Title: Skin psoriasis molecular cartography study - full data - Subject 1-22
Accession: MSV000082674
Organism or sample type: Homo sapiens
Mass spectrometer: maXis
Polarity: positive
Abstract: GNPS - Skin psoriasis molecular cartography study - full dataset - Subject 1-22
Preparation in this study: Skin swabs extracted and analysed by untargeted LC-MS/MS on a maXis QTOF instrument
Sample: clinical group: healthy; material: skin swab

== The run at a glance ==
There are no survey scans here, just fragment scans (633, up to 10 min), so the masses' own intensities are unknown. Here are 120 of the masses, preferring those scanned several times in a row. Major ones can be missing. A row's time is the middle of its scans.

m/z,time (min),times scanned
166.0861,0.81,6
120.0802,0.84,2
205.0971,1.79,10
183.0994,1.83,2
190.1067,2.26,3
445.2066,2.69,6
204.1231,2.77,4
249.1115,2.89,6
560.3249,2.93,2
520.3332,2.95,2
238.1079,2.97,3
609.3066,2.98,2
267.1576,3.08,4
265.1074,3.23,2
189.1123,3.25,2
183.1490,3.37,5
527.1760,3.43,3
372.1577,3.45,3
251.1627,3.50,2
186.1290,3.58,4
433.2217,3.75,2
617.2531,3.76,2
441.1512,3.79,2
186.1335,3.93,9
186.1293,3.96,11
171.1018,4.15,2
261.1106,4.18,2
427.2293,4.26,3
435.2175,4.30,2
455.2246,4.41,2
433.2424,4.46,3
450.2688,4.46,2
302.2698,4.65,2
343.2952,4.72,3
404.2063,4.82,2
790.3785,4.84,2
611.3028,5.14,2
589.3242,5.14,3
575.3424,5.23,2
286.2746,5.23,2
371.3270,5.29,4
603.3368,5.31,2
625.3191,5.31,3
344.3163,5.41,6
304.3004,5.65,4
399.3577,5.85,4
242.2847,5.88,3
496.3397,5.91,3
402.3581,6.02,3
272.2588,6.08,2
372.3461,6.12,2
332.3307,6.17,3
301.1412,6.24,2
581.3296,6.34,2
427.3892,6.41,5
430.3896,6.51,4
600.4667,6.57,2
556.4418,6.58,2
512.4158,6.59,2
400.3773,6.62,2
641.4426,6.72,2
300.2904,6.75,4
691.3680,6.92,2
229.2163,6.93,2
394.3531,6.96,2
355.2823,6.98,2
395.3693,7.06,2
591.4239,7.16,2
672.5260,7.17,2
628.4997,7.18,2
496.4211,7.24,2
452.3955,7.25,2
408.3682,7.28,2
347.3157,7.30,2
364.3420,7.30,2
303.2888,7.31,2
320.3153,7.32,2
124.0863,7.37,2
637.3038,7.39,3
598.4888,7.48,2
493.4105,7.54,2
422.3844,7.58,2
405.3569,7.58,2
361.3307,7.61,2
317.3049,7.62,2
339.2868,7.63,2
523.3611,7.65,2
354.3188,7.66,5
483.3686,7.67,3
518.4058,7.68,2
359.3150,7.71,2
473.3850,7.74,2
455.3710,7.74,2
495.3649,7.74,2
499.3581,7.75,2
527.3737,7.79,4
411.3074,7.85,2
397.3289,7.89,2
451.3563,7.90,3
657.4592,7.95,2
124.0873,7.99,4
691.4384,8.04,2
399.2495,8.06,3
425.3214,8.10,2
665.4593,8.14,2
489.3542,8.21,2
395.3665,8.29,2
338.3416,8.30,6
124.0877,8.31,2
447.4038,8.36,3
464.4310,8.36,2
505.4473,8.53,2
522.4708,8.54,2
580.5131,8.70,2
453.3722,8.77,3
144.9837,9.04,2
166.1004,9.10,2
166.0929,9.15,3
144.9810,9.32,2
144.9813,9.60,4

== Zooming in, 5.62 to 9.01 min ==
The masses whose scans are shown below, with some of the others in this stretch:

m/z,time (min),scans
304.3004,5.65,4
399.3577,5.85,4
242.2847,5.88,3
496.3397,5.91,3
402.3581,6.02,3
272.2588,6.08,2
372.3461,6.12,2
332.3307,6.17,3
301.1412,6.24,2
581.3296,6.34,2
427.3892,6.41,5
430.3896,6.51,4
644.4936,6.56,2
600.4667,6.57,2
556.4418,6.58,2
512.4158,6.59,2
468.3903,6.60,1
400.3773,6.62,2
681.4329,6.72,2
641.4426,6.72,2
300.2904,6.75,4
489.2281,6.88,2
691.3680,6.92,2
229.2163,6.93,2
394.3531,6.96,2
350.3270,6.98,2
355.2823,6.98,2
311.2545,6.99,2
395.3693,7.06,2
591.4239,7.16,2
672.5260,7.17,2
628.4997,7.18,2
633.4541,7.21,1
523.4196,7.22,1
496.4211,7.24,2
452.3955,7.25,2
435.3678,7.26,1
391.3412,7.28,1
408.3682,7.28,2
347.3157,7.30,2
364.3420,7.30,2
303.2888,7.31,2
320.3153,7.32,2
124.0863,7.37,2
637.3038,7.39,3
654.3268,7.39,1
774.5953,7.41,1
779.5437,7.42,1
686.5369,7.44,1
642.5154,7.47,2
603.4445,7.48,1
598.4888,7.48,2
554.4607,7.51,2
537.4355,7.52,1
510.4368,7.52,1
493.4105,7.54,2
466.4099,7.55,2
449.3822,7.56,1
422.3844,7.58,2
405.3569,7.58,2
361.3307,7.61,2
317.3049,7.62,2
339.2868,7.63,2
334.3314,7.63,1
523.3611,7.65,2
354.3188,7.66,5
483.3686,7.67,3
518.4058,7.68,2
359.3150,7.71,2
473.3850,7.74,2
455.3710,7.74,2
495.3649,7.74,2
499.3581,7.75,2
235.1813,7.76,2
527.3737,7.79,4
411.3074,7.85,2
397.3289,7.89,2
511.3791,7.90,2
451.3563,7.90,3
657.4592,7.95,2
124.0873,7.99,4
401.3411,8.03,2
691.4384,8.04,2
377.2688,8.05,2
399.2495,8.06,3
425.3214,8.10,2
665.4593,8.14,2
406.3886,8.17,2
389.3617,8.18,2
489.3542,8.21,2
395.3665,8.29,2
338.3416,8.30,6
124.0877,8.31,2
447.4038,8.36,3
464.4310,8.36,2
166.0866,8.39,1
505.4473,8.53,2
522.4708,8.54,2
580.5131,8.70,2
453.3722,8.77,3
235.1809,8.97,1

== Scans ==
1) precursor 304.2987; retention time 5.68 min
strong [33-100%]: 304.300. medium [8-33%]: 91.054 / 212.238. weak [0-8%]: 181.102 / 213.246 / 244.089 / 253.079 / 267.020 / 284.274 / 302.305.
[M]+ of C21H38N: Benzododecinium, CCCCCCCCCCCC[N+](C)(C)Cc1ccccc1, or an isomer much like it. (p = 0.94).
Assigned peaks: 304.300: precursor | 212.238: C14H30N+ (C7H8 lost) | 91.054: C7H7+

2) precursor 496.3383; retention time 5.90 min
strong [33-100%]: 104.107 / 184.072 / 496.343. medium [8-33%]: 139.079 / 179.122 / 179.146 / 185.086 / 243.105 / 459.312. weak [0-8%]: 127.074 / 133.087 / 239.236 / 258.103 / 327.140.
Level 3: LPC 16:0 | C24H50NO7P | [M+H]+.
Assigned peaks: 496.343: precursor | 239.236: C16H31O+ | 184.072: C5H15NO4P+ | 127.074: C7H11O2+ | 104.107: C5H14NO+

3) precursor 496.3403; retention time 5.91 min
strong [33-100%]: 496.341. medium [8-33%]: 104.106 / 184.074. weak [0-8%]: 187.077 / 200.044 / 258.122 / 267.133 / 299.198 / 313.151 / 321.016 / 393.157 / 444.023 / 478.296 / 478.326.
Level 3: LPC 16:0 | C24H50NO7P | [M+H]+.
Assigned peaks: 496.341: precursor | 478.326: C24H49NO6P+ (H2O lost) | 299.198: C13H32O5P+ | 184.074: C5H15NO4P+ | 104.106: C5H14NO+

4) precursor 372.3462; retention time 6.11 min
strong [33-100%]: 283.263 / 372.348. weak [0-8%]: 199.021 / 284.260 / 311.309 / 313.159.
The ion is C22H46NO3+. (p = 0.93).
Assigned peaks: 372.348: precursor | 284.260: C17H34NO2+ (C5H12O lost) | 283.263: C18H35O2+ (C4H11NO lost)

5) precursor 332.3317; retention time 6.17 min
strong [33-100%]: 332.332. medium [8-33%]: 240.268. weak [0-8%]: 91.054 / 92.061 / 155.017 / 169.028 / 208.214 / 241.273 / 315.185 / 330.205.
[M]+ of C23H42N: Benzyl-dimethyl-tetradecylammonium, CCCCCCCCCCCCCC[N+](C)(C)Cc1ccccc1, or an isomer much like it. (p = 0.96). Likely class: Benzene and substituted derivatives.
Assigned peaks: 332.332: precursor | 240.268: C16H34N+ (C7H8 lost) | 91.054: C7H7+

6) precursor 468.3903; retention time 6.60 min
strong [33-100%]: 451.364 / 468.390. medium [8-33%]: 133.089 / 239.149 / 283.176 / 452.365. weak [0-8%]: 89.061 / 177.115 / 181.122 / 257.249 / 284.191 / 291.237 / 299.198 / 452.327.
The ion is C24H54NO7+. (p = 0.97). Likely class: Organooxygen compounds.
Assigned peaks: 468.390: precursor | 451.364: C24H51O7+ (NH3 lost) | 283.176: C12H27O7+ | 257.249: C16H33O2+ | 239.149: C10H23O6+ | 181.122: C11H17O2+

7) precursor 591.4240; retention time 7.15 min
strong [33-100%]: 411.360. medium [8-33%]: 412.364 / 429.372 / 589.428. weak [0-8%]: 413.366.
Likely formula C35H58O7 ([M+H]+, ion C35H59O7+). (p = 0.93).
Assigned peaks: 429.372: C29H49O2+ | 411.360: C29H47O+
Possible structures for C35H58O7 [M+H]+ (probability): CCC(CCC(C)C1CCC2C3C(=O)C=C4CC(OC5OC(CO)C(O)C(O)C5O)CCC4(C)C3CCC12C)C(C)C, p=0.47 | none of these, p=0.53

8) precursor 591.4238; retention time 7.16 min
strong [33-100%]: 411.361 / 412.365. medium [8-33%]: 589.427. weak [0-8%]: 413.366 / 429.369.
Likely formula C35H58O7 ([M+H]+, ion C35H59O7+). (p = 0.92).
Assigned peaks: 411.361: C29H47O+
Possible structures for C35H58O7 [M+H]+ (probability): CCC(CCC(C)C1CCC2C3C(=O)C=C4CC(OC5OC(CO)C(O)C(O)C5O)CCC4(C)C3CCC12C)C(C)C, p=0.47 | none of these, p=0.53

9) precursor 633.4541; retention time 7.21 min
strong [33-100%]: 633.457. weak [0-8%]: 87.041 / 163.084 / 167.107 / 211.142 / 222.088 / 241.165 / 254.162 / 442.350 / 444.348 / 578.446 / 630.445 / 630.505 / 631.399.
Tentative composition C32H66NaO10+. This ion alone may not settle the call.

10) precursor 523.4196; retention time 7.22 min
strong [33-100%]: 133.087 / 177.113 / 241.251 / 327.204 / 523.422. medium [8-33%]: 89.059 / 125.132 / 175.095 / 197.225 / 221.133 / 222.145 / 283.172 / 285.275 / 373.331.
Likely formula C28H58O8 ([M+H]+, ion C28H59O8+). (p = 0.82). Likely class: Organooxygen compounds.
Assigned peaks: 523.422: precursor | 373.331: C22H45O4+ | 241.251: C16H33O+ | 197.225: C14H29+ | 125.132: C9H17+
Possible structures for C28H58O8 [M+H]+ (probability): CCCCCCCCCCCCCCOCCOCCOCCOCCOCCOCCOCCO, p=0.38 | CC(C)(C)OCCCCCCCCCCCCOCCOCCOCCOCCOCCOCCO, p=0.07 | none of these, p=0.55

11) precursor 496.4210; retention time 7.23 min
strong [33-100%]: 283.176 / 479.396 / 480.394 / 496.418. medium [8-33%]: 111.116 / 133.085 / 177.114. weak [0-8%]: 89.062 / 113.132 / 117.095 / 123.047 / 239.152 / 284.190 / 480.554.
Likely formula C26H54O7 ([M+NH4]+, ion C26H58NO7+). (p = 0.95). Likely class: Organooxygen compounds.
Assigned peaks: 496.418: precursor | 479.396: C26H55O7+ (NH3 lost) | 283.176: C12H27O7+ | 113.132: C8H17+ | 111.116: C8H15+
Possible structures for C26H54O7 [M+NH4]+ (probability): 3,6,9,12,15,18-Hexaoxadotriacontan-1-ol, CCCCCCCCCCCCCCOCCOCCOCCOCCOCCOCCO, p=0.52 | none of these, p=0.48

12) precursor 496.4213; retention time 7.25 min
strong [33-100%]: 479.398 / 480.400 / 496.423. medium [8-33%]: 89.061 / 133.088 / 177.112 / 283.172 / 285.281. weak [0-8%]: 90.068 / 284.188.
Tentative composition C26H58NO7+. This ion alone may not settle the call.

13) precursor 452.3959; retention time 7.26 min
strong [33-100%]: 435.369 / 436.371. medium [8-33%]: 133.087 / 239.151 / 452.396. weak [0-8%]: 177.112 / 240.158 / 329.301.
Tentatively CCCCCCCCCCCCCCOCCOCCOCCOCCOCCO or a related isomer (C24H50O6, [M+NH4]+). (p = 0.64). Likely class: Organooxygen compounds.
Assigned peaks: 452.396: precursor | 435.369: C24H51O6+ (NH3 lost)

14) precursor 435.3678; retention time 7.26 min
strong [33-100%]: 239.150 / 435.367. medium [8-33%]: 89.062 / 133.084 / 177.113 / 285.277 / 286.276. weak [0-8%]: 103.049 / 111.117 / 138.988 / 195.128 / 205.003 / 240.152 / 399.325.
Comes out with scan 13, and together they fit one molecule, C24H50O6, as [M+NH4]+ there and [M+H]+ here. The ion is then C24H51O6+.

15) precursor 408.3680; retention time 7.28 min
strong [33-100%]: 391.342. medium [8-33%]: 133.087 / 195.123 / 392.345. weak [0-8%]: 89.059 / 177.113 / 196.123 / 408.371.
Tentatively 2-[2-[2-(2-tetradecoxyethoxy)ethoxy]ethoxy]ethanol, CCCCCCCCCCCCCCOCCOCCOCCOCCO or a related isomer (C22H46O5, [M+NH4]+). (p = 0.61). Likely class: Organooxygen compounds.
Assigned peaks: 408.371: precursor | 391.342: C22H47O5+ (NH3 lost) | 195.123: C8H19O5+

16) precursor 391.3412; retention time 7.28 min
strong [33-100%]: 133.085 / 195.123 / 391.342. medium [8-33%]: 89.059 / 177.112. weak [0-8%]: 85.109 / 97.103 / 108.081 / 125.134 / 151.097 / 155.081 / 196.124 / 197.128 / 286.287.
Comes out with scan 15, and together they fit one molecule, C22H46O5, as [M+NH4]+ there and [M+H]+ here. Tentatively 2-[2-[2-(2-tetradecoxyethoxy)ethoxy]ethoxy]ethanol, CCCCCCCCCCCCCCOCCOCCOCCOCCO or a related isomer (C22H46O5, [M+H]+). (p = 0.55). Likely class: Organooxygen compounds.
Assigned peaks: 391.342: precursor | 195.123: C8H19O5+ | 151.097: C6H15O4+

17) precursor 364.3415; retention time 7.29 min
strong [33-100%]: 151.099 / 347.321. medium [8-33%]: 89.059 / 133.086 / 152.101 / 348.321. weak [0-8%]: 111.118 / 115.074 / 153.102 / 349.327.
The ion is C20H46NO4+. This ion alone may not settle the call. Much of the strong signal is not assigned to this ion.

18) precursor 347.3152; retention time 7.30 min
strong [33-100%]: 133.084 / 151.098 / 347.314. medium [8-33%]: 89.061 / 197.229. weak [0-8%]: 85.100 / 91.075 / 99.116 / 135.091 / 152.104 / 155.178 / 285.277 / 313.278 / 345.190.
Tentatively 2-[2-(2-tetradecoxyethoxy)ethoxy]ethanol, CCCCCCCCCCCCCCOCCOCCOCCO or a related isomer (C20H42O4, [M+H]+). This scan alone may not settle the call. (p = 0.65).
Assigned peaks: 347.314: precursor | 285.277: C18H37O2+ (C2H6O2 lost) | 151.098: C6H15O4+ | 99.116: C7H15+ | 91.075: C4H11O2+ | 85.100: C6H13+

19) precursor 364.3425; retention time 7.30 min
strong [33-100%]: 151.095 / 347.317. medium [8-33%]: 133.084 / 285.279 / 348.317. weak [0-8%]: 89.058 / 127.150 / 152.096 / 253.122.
Comes out with scan 18, and together they fit one molecule, C20H42O4, as [M+H]+ there and [M+NH4]+ here. That would make the ion C20H46NO4+.
Assigned peaks: 347.317: C20H43O4+ (NH3 lost) | 285.279: C18H37O2+

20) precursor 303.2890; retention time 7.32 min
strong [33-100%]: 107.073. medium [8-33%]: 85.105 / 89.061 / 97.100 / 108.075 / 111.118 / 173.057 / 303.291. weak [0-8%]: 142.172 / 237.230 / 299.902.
The ion is C18H39O3+. This scan alone may not settle the call. Much of the strong signal is not assigned to this ion.

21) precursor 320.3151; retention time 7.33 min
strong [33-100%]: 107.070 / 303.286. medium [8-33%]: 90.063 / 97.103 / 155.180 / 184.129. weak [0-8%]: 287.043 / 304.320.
The ion is C18H42NO3+. This scan alone may not settle the call.

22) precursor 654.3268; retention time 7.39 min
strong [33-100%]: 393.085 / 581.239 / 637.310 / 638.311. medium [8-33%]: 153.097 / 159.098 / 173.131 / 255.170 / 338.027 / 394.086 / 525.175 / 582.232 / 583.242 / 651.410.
Tentative composition C23H49N7NaO13+. This ion alone may not settle the call. (p = 0.64).
Assigned peaks: 582.232: C18H37N7NaO13+ (C5H12 lost) | 581.239: C19H38N6NaO13+ (C4H11N lost) | 525.175: C15H30N6NaO13+

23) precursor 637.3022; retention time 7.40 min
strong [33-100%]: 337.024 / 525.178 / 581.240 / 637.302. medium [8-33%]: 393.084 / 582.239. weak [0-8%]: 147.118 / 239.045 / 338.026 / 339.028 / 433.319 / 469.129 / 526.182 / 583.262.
Tentative composition C33H51O8P2+. (p = 0.58).
Assigned peaks: 637.302: precursor | 583.262: C29H45O8P2+ (C4H6 lost) | 581.240: C29H43O8P2+ (C4H8 lost) | 525.178: C25H35O8P2+ | 393.084: C15H23O8P2+ | 147.118: C11H15+
Possible structures for C33H50O8P2 [M+H]+ (probability): CC(C)(C)c1ccc(OP2(=O)OCC3(CO2)COP(=O)(Oc2ccc(C(C)(C)C)cc2C(C)(C)C)OC3)c(C(C)(C)C)c1, p=0.47 | none of these, p=0.53

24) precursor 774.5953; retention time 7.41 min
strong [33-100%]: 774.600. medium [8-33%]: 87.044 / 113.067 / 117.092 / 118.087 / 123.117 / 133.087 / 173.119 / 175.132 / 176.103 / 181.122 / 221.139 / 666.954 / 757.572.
Tentative composition C39H84NO13+. (p = 0.58).
Assigned peaks: 774.600: precursor | 757.572: C39H81O13+ (NH3 lost) | 221.139: C10H21O5+ | 181.122: C11H17O2+ | 175.132: C9H19O3+ | 173.119: C12H15N+• | 133.087: C6H13O3+ | 123.117: C9H15+ | 117.092: C6H13O2+ | 87.044: C4H7O2+

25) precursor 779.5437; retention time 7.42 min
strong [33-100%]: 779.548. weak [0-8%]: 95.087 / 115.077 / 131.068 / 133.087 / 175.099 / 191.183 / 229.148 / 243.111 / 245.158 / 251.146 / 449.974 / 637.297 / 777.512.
Tentative composition C39H80NaO13+. This ion alone may not settle the call.

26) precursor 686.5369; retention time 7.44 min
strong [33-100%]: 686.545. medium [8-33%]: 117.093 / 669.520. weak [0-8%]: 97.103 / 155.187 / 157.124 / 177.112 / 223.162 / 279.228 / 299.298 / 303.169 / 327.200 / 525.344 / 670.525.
Tentative composition C35H76NO11+. This scan alone may not settle the call.

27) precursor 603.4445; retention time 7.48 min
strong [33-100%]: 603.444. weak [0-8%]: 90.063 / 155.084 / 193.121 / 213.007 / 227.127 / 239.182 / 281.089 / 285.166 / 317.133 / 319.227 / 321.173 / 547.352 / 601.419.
Tentative composition C31H64NaO9+. This ion alone may not settle the call.

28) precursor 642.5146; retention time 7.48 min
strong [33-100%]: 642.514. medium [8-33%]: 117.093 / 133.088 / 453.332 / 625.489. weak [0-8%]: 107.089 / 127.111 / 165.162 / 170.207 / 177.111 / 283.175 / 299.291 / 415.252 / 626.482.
Tentative composition C33H72NO10+. (p = 0.60).
Assigned peaks: 642.514: precursor | 626.482: C32H68NO10+ (CH4 lost) | 625.489: C33H69O10+ (NH3 lost) | 415.252: C18H39O10+ | 283.175: C12H27O7+ | 177.111: C8H17O4+ | 127.111: C8H15O+

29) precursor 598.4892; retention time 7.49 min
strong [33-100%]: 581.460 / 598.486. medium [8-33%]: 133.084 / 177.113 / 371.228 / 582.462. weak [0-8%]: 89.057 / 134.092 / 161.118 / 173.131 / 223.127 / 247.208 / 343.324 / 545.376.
Tentative composition C31H68NO9+. This scan alone may not settle the call. (p = 0.70).
Assigned peaks: 598.486: precursor | 581.460: C31H65O9+ (NH3 lost) | 371.228: C16H35O9+ | 173.131: C13H17+ | 161.118: C8H17O3+
Possible structures for C31H64O9 [M+NH4]+ (probability): CCCCCCCCCCCCCCCOCCOCCOCCOCCOCCOCCOCCOCCO, p=0.19 | none of these, p=0.81

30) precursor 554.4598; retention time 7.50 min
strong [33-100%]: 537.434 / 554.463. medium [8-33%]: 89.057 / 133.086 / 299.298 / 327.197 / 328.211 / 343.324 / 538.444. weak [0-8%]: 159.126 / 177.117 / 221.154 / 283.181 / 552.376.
Tentative composition C29H64NO8+. This ion alone may not settle the call. (p = 0.72).
Assigned peaks: 554.463: precursor | 537.434: C29H61O8+ (NH3 lost) | 221.154: C14H21O2+

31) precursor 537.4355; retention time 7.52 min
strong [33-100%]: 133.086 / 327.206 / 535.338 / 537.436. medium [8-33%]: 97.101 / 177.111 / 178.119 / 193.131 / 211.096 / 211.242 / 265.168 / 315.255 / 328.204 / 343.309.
Tentative composition C29H61O8+. Much of the strong signal is not assigned to this ion.

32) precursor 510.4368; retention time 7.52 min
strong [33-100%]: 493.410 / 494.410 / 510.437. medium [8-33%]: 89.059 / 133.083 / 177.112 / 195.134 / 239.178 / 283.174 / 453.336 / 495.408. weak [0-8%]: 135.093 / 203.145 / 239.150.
Tentative composition C27H60NO7+. This ion alone may not settle the call. (p = 0.50).
Assigned peaks: 510.437: precursor | 493.410: C27H57O7+ (NH3 lost) | 283.174: C12H27O7+ | 239.178: C18H23+ | 239.150: C10H23O6+

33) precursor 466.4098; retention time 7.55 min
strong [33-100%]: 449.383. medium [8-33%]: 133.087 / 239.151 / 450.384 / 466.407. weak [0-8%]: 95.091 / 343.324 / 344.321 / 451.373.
The ion is C25H56NO6+. This ion alone may not settle the call. (p = 0.91).
Assigned peaks: 466.407: precursor | 449.383: C25H53O6+ (NH3 lost)

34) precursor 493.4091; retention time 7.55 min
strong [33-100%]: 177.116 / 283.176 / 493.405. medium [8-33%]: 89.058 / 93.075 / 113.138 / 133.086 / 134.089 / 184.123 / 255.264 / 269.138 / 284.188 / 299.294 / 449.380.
Tentative composition C27H57O7+.

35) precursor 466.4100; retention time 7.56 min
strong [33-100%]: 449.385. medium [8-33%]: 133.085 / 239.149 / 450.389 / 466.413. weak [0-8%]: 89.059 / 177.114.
Tentatively CCCCCCCCCCCCCCCOCCOCCOCCOCCOCCO or a related isomer (C25H52O6, [M+NH4]+). (p = 0.57). Likely class: Organooxygen compounds.
Assigned peaks: 466.413: precursor | 449.385: C25H53O6+ (NH3 lost) | 239.149: C10H23O6+

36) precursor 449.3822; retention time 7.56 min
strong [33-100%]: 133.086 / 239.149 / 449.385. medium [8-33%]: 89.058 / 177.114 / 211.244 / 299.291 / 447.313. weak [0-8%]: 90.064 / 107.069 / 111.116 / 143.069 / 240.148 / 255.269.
Elutes with scan 35, and the two masses fit one molecule, C25H52O6, as [M+NH4]+ there and [M+H]+ here. The ion is then C25H53O6+.
Assigned peaks: 449.385: precursor | 255.269: C17H35O+ | 239.149: C10H23O6+ | 111.116: C8H15+ | 107.069: C4H11O3+
Possible structures for C25H52O6 [M+H]+ (probability): CCCCCCCCCCCCCCCOCCOCCOCCOCCOCCO, p=0.31 | CCCCCCCCCCOCCOCCOCCOCCOCCOCCCCC, p=0.05 | CCCCCCCCOCCOCCOCCOCCOCCOCCCCCCC, p=0.04 | none of these, p=0.60

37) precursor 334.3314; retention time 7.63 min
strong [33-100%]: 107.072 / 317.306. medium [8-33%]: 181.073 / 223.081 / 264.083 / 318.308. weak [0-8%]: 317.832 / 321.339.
Likely formula C19H40O3 ([M+NH4]+, ion C19H44NO3+). (p = 0.92).
Assigned peaks: 317.306: C19H41O3+ (NH3 lost)

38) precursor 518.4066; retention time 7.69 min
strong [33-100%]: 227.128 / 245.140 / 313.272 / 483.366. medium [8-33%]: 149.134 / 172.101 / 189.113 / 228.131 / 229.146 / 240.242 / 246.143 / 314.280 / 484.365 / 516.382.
The ion is C28H56NO7+. (p = 1.00). Likely class: Glycerolipids.
Assigned peaks: 484.365: C27H50NO6+ | 483.366: C28H51O6+ (H2O + NH3 lost) | 313.272: C19H37O3+ | 245.140: C12H21O5+ | 229.146: C15H19NO+• | 227.128: C12H19O4+ | 189.113: C9H17O4+

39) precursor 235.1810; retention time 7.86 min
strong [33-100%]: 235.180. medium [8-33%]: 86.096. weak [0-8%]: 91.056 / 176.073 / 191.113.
Likely formula C14H22N2O ([M+H]+, ion C14H23N2O+). (p = 0.95).
Assigned peaks: 235.180: precursor | 86.096: C5H12N+

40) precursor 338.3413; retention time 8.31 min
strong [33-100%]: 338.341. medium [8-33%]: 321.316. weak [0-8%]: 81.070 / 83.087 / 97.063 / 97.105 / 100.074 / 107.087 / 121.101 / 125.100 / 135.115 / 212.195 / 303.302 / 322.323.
The ion is C22H44NO+. (p = 0.99).
Assigned peaks: 338.341: precursor | 321.316: C22H41O+ (NH3 lost) | 303.302: C22H39+ (H2O + NH3 lost) | 121.101: C9H13+ | 81.070: C6H9+

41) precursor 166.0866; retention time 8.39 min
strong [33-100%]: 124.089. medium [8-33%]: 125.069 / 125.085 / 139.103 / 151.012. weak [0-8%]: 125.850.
The ion is C9H12NO2+. (p = 0.92)

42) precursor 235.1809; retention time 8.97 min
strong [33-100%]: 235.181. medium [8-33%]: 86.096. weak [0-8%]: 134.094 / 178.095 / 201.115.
Likely formula C14H22N2O ([M+H]+, ion C14H23N2O+). (p = 0.95).
Assigned peaks: 235.181: precursor | 86.096: C5H12N+

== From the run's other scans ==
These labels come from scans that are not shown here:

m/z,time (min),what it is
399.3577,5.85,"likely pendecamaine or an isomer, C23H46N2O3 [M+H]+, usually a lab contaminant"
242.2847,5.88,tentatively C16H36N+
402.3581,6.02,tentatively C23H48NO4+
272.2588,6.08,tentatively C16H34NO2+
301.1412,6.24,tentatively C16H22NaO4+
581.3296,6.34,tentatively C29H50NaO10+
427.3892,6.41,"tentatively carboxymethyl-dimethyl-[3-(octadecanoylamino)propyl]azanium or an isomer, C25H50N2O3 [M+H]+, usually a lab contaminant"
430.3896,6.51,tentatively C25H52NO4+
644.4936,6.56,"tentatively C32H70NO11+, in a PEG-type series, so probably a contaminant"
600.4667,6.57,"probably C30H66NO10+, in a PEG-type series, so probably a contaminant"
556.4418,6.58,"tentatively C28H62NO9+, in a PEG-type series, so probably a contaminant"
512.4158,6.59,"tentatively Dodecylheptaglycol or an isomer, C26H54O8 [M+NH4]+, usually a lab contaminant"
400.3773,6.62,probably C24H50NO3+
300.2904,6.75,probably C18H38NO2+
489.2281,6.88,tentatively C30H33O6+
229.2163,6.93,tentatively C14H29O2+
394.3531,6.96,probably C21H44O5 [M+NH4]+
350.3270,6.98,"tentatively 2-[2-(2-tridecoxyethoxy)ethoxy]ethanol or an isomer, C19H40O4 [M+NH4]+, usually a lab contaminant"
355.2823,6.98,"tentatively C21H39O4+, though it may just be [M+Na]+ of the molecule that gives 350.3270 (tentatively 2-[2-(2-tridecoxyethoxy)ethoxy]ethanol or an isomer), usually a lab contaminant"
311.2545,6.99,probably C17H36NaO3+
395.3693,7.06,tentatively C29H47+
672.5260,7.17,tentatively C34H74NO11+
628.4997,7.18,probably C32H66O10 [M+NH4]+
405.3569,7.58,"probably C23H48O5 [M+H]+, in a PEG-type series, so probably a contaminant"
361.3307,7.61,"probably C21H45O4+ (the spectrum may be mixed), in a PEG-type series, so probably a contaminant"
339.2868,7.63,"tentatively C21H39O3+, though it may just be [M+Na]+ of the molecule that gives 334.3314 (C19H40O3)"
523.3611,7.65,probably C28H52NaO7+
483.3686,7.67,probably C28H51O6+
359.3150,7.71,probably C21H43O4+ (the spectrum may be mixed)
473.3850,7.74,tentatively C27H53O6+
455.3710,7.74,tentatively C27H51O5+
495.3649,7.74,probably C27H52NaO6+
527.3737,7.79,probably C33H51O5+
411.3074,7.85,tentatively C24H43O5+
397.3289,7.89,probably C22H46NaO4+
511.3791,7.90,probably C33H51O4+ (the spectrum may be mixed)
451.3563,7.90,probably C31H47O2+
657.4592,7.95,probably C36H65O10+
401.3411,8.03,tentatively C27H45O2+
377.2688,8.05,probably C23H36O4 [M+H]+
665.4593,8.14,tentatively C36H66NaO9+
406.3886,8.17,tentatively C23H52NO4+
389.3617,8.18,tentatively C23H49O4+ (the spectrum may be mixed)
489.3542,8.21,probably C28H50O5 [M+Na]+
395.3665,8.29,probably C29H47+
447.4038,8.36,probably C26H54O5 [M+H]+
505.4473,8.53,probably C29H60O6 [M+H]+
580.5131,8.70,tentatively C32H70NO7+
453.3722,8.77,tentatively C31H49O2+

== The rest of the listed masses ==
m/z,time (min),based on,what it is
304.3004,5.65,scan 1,"Benzododecinium or an isomer, C21H38N [M]+, usually a lab contaminant"
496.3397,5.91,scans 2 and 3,"LPC 16:0, C24H50NO7P [M+H]+"
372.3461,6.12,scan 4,C22H46NO3+
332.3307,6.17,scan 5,"Benzyl-dimethyl-tetradecylammonium or an isomer, C23H42N [M]+, usually a lab contaminant"
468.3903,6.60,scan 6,"C24H54NO7+, in a PEG-type series, so probably a contaminant"
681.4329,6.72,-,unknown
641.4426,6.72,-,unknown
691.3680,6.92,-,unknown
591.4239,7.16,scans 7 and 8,probably C35H58O7 [M+H]+
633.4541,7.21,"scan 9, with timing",probably [M+Na]+ of the molecule that gives 628.4997 (C32H66O10)
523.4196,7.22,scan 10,probably C28H58O8 [M+H]+
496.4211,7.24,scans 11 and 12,"probably C26H54O7 [M+NH4]+, in a PEG-type series, so probably a contaminant"
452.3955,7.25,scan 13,"tentatively CCCCCCCCCCCCCCOCCOCCOCCOCCOCCO or an isomer, C24H50O6 [M+NH4]+, usually a lab contaminant"
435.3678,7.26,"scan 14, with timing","probably [M+H]+ of the molecule that gives 452.3955 (tentatively CCCCCCCCCCCCCCOCCOCCOCCOCCOCCO or an isomer), usually a lab contaminant"
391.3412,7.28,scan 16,"tentatively 2-[2-[2-(2-tetradecoxyethoxy)ethoxy]ethoxy]ethanol or an isomer, C22H46O5 [M+H]+, usually a lab contaminant"
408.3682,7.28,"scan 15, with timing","probably [M+NH4]+ of the molecule that gives 391.3412 (C22H46O5), usually a lab contaminant"
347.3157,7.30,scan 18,"tentatively 2-[2-(2-tetradecoxyethoxy)ethoxy]ethanol or an isomer, C20H42O4 [M+H]+, usually a lab contaminant"
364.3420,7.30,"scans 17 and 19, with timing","probably [M+NH4]+ of the molecule that gives 347.3157 (tentatively 2-[2-(2-tetradecoxyethoxy)ethoxy]ethanol or an isomer), usually a lab contaminant"
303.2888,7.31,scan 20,probably C18H39O3+ (the spectrum may be mixed)
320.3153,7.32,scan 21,"probably C18H42NO3+, in a PEG-type series, so probably a contaminant"
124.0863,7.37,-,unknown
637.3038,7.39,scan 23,tentatively C33H51O8P2+
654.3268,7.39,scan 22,tentatively C23H49N7NaO13+
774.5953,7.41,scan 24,tentatively C39H84NO13+
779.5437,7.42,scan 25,tentatively C39H80NaO13+
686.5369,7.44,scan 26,"tentatively C35H76NO11+, in a PEG-type series, so probably a contaminant"
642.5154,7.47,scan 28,"tentatively C33H72NO10+, in a PEG-type series, so probably a contaminant"
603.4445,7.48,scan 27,tentatively C31H64NaO9+
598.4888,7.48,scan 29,"tentatively C31H68NO9+, in a PEG-type series, so probably a contaminant"
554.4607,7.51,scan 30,"tentatively C29H64NO8+, in a PEG-type series, so probably a contaminant"
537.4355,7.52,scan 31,"tentatively C29H61O8+ (the spectrum may be mixed), in a PEG-type series, so probably a contaminant"
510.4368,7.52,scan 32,"tentatively C27H60NO7+, in a PEG-type series, so probably a contaminant"
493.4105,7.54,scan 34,"tentatively C27H57O7+, in a PEG-type series, so probably a contaminant"
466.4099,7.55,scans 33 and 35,"tentatively CCCCCCCCCCCCCCCOCCOCCOCCOCCOCCO or an isomer, C25H52O6 [M+NH4]+, usually a lab contaminant"
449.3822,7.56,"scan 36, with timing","probably [M+H]+ of the molecule that gives 466.4099 (tentatively CCCCCCCCCCCCCCCOCCOCCOCCOCCOCCO or an isomer), usually a lab contaminant"
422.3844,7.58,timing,"probably [M+NH4]+ of the molecule that gives 405.3569 (C23H48O5), in a PEG-type series, so probably a contaminant"
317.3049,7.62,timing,"probably [M+H]+ of the molecule that gives 334.3314 (C19H40O3), in a PEG-type series, so probably a contaminant"
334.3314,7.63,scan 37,"probably C19H40O3 [M+NH4]+, in a PEG-type series, so probably a contaminant"
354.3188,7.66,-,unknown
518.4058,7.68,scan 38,C28H56NO7+
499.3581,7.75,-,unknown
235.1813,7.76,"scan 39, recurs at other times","probably C14H22N2O [M+H]+ (perhaps background, or a peak's tail)"
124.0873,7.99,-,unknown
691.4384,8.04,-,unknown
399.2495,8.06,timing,probably [M+Na]+ of the molecule that gives 377.2688 (C23H36O4)
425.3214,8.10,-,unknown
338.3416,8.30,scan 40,C22H44NO+
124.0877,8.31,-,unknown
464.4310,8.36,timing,probably [M+NH4]+ of the molecule that gives 447.4038 (C26H54O5)
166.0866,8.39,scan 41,C9H12NO2+
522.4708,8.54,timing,probably [M+NH4]+ of the molecule that gives 505.4473 (C29H60O6)
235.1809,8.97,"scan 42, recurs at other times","probably C14H22N2O [M+H]+ (perhaps background, or a peak's tail)"

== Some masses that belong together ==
- At 7.18 min, 2 masses probably come from one molecule, C32H66O10: 628.4997 [M+NH4]+ and 633.4541 [M+Na]+.
- At 7.25 min, 2 masses probably come from one molecule, tentatively CCCCCCCCCCCCCCOCCOCCOCCOCCOCCO or an isomer (C24H50O6), usually a lab contaminant: 452.3955 [M+NH4]+ and 435.3678 [M+H]+.
- At 7.28 min, 2 masses probably come from one molecule, tentatively 2-[2-[2-(2-tetradecoxyethoxy)ethoxy]ethoxy]ethanol or an isomer (C22H46O5), usually a lab contaminant: 391.3412 [M+H]+ and 408.3682 [M+NH4]+.
- At 7.30 min, 2 masses probably come from one molecule, tentatively 2-[2-(2-tetradecoxyethoxy)ethoxy]ethanol or an isomer (C20H42O4), usually a lab contaminant: 347.3157 [M+H]+ and 364.3420 [M+NH4]+.
- At 7.55 min, 2 masses probably come from one molecule, tentatively CCCCCCCCCCCCCCCOCCOCCOCCOCCOCCO or an isomer (C25H52O6), usually a lab contaminant: 466.4099 [M+NH4]+ and 449.3822 [M+H]+.
- At 7.58 min, 2 masses probably come from one molecule, C23H48O5, in a PEG-type series, so probably a contaminant: 405.3569 [M+H]+ and 422.3844 [M+NH4]+.
- At 7.63 min, 2 masses probably come from one molecule, C19H40O3, in a PEG-type series, so probably a contaminant: 334.3314 [M+NH4]+ and 317.3049 [M+H]+.
- At 8.05 min, 2 masses probably come from one molecule, C23H36O4: 377.2688 [M+H]+ and 399.2495 [M+Na]+.
- At 8.36 min, 2 masses probably come from one molecule, C26H54O5: 447.4038 [M+H]+ and 464.4310 [M+NH4]+.
- At 8.53 min, 2 masses probably come from one molecule, C29H60O6: 505.4473 [M+H]+ and 522.4708 [M+NH4]+.